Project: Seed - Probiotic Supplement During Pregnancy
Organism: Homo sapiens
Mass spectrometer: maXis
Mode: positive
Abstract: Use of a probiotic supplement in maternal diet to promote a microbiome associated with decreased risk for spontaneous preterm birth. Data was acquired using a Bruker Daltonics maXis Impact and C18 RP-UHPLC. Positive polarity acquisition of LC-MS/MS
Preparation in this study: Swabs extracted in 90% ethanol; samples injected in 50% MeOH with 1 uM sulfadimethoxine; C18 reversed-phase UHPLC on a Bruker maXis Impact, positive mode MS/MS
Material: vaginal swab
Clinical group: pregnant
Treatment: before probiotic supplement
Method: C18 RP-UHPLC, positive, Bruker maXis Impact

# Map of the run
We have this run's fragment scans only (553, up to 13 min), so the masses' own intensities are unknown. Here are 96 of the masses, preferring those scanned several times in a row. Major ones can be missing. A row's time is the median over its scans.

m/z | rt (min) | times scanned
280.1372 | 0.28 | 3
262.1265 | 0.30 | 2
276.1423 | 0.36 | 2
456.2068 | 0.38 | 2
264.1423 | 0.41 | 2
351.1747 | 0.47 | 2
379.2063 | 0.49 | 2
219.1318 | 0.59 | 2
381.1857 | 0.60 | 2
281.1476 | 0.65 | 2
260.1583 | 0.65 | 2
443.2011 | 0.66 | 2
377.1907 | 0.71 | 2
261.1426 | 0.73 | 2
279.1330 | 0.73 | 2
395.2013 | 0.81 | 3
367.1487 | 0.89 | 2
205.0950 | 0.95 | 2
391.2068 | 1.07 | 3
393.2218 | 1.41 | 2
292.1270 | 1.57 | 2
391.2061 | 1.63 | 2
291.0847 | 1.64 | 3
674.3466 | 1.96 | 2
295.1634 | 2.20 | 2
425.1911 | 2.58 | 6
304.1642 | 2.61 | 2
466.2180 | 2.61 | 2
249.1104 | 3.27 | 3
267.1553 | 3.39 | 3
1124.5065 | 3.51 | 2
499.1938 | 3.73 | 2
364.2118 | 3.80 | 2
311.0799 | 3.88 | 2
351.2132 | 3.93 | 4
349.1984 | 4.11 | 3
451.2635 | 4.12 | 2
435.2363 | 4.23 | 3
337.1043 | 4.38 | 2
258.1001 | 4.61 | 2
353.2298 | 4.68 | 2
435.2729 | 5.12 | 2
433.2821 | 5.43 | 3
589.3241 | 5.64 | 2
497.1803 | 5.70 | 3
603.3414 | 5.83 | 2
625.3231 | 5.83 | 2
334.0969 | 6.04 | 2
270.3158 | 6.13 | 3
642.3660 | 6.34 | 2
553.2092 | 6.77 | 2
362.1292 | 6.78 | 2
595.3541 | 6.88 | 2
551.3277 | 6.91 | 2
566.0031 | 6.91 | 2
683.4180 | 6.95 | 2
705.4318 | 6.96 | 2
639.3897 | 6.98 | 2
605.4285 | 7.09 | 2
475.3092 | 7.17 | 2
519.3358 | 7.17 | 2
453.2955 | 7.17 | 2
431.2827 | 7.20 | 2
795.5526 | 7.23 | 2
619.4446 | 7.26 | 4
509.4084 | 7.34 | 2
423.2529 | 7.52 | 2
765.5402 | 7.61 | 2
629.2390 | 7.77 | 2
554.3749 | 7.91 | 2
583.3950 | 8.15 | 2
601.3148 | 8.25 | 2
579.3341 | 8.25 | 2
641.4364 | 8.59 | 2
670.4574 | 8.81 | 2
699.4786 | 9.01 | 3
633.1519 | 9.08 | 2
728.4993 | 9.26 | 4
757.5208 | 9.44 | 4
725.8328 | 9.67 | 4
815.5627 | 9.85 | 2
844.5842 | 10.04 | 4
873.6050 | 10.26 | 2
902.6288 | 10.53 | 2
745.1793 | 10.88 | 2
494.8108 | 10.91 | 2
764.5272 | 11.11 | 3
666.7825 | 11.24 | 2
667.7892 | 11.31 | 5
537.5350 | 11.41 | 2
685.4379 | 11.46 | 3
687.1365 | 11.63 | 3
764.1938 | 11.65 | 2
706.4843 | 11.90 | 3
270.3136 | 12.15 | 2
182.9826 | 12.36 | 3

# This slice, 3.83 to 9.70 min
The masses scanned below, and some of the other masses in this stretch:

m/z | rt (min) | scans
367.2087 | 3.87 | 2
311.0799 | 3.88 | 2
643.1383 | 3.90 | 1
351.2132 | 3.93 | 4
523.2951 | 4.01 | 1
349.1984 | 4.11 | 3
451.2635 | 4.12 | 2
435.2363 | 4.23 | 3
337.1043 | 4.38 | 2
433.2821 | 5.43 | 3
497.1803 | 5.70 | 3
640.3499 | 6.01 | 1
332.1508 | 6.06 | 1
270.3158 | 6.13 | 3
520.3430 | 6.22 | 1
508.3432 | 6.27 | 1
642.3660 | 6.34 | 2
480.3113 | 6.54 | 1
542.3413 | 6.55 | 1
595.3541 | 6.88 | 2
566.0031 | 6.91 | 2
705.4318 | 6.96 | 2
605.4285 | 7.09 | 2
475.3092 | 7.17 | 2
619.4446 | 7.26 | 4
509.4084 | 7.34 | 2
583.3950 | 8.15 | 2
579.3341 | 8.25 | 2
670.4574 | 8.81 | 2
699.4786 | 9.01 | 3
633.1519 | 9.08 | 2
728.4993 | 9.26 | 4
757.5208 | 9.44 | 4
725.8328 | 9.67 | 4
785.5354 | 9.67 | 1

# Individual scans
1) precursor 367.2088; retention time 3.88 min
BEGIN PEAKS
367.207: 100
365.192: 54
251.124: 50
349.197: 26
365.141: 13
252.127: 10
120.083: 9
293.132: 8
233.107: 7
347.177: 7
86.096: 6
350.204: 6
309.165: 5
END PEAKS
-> Precursor loses H2O to 349.197. Fragments with one fitting formula: 86.096 C5H12N+. Formula: undetermined. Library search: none.

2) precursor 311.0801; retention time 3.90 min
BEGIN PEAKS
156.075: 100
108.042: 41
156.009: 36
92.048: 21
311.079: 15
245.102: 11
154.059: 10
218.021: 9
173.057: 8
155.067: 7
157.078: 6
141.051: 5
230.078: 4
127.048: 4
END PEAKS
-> Fragments: 156.075 C6H10N3O2+, 156.009 C6H6NO2S+, 108.042 C6H6NO+, 92.048 C6H6N+. [M+H]+ of C12H14N4O4S, probably Sulfadimethoxine, COc1cc(NS(=O)(=O)c2ccc(N)cc2)nc(OC)n1.
Candidates for C12H14N4O4S [M+H]+, with the chance of each: Sulfadimethoxine, COc1cc(NS(=O)(=O)c2ccc(N)cc2)nc(OC)n1: 0.79 | sulphamoprine, COc1cc(OC)nc(NS(=O)(=O)c2ccc(N)cc2)n1: 0.09 | Sulfadoxine, COc1ncnc(NS(=O)(=O)c2ccc(N)cc2)c1OC: 0.05 | other: 0.07

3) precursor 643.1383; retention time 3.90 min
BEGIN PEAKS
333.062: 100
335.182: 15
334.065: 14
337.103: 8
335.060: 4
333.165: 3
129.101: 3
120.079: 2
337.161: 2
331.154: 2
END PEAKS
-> Elutes with scan 2, and together they fit one molecule, C12H14N4O4S, as [M+H]+ there and [2M+Na]+ here. That would make the ion C24H28N8NaO8S2+.

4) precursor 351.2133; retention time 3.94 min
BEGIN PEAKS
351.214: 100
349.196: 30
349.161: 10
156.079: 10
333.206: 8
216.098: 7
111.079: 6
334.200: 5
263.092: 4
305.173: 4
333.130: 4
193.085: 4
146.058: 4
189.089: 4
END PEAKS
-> Ion formula probably C18H32NaO5+. A better scan would help confirm this.

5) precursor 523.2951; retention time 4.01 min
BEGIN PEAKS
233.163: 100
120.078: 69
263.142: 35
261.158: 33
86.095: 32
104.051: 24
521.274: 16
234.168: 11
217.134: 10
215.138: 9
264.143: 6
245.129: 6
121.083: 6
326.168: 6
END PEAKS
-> Ion formula probably C29H39N4O5+.

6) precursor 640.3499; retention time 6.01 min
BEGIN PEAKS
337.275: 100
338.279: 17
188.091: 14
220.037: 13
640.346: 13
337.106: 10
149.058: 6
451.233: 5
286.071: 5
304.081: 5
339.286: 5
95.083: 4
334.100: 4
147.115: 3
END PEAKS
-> Assigned product ions: 188.091 C8H14NO4+, 149.058 C9H9O2+. Likely formula C29H54NO12P ([M+H]+, ion C29H55NO12P+).
Candidates for C29H54NO12P [M+H]+, with the chance of each: CCCCCC=CCC=CCCCCCCCC(=O)OC(CO)COP(=O)(O)OCCNCC1(O)OCC(O)C(O)C1O: 0.19 | CCCCCC=CCC=CCCCCCCCC(=O)OCC(O)COP(=O)(O)OCCNCC1(O)OCC(O)C(O)C1O: 0.18 | other: 0.63

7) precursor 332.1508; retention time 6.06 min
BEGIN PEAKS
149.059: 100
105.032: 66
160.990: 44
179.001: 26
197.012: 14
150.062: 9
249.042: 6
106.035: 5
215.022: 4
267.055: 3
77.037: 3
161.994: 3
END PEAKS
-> Assigned product ions: 149.059 C9H9O2+, 105.032 C7H5O+. [M+NH4]+ of C18H18O5, probably Diethylene glycol dibenzoate, O=C(OCCOCCOC(=O)c1ccccc1)c1ccccc1.
Candidates for C18H18O5 [M+NH4]+, with the chance of each: Diethylene glycol dibenzoate, O=C(OCCOCCOC(=O)c1ccccc1)c1ccccc1: 0.90 | other: 0.10

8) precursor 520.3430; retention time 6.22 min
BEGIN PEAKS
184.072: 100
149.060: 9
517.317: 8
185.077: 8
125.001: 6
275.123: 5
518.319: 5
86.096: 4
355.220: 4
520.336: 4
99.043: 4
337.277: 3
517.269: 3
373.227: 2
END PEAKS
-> Likely formula C26H50NO7P ([M+H]+, ion C26H51NO7P+). Class: Glycerophospholipids.

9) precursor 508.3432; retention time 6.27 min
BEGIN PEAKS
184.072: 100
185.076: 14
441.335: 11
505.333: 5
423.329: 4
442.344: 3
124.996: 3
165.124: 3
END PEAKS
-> [M+H]+ of LPC 17:1, C25H50NO7P.

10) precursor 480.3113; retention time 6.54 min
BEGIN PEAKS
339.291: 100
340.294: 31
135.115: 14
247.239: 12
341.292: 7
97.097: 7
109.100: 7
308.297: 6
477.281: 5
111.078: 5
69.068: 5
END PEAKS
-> Precursor loses C2H8NO4P to 339.291. The ion is C23H47NO7P+.

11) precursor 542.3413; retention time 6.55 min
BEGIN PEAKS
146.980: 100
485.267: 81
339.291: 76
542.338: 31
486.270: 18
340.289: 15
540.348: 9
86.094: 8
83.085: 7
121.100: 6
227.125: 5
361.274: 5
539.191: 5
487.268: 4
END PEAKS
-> Fragments with one fitting formula: 121.100 C9H13+, 86.094 C5H12N+, 83.085 C6H11+. Formula: undetermined. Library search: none.

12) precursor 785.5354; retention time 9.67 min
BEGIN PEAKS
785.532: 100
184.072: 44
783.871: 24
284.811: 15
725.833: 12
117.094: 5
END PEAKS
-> Ion formula probably C42H78N2O9P+.

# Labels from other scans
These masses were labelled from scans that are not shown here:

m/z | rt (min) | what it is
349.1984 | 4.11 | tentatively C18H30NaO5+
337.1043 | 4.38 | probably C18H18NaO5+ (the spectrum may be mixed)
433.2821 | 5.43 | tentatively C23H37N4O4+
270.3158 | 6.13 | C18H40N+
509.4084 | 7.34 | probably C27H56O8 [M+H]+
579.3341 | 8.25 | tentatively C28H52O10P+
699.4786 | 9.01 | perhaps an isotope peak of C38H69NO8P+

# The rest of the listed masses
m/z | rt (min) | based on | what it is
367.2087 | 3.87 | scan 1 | unlabelled
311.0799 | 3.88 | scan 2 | likely Sulfadimethoxine, C12H14N4O4S [M+H]+, often an added standard
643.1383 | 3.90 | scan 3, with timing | probably [2M+Na]+ of the molecule that gives 311.0799 (likely Sulfadimethoxine), often an added standard
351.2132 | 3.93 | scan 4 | tentatively C18H32NaO5+
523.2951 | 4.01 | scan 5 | tentatively C29H39N4O5+
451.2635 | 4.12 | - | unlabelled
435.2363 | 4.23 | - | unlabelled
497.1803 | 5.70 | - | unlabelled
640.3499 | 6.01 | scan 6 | probably C29H54NO12P [M+H]+
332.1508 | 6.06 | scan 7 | likely Diethylene glycol dibenzoate, C18H18O5 [M+NH4]+, usually a lab contaminant
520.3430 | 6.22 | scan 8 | probably C26H50NO7P [M+H]+
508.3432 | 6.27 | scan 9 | LPC 17:1, C25H50NO7P [M+H]+
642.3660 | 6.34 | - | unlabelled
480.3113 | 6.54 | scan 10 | probably C23H47NO7P+
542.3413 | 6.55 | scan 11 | unlabelled
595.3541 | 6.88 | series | likely an ethoxylated polymer, one of a series 44.026 Da apart in neutral mass
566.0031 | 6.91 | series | likely an ethoxylated polymer, one of a series 44.026 Da apart in neutral mass
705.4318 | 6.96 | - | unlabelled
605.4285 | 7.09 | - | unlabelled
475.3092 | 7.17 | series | likely an ethoxylated polymer, one of a series 44.026 Da apart in neutral mass
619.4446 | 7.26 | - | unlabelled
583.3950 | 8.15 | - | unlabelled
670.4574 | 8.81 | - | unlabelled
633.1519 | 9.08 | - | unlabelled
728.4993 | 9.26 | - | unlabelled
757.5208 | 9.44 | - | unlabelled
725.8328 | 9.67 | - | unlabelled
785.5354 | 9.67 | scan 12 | tentatively C42H78N2O9P+

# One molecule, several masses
- At 3.88 min, 2 masses probably come from one molecule, likely Sulfadimethoxine (C12H14N4O4S), often an added standard: 311.0799 [M+H]+ and 643.1383 [2M+Na]+.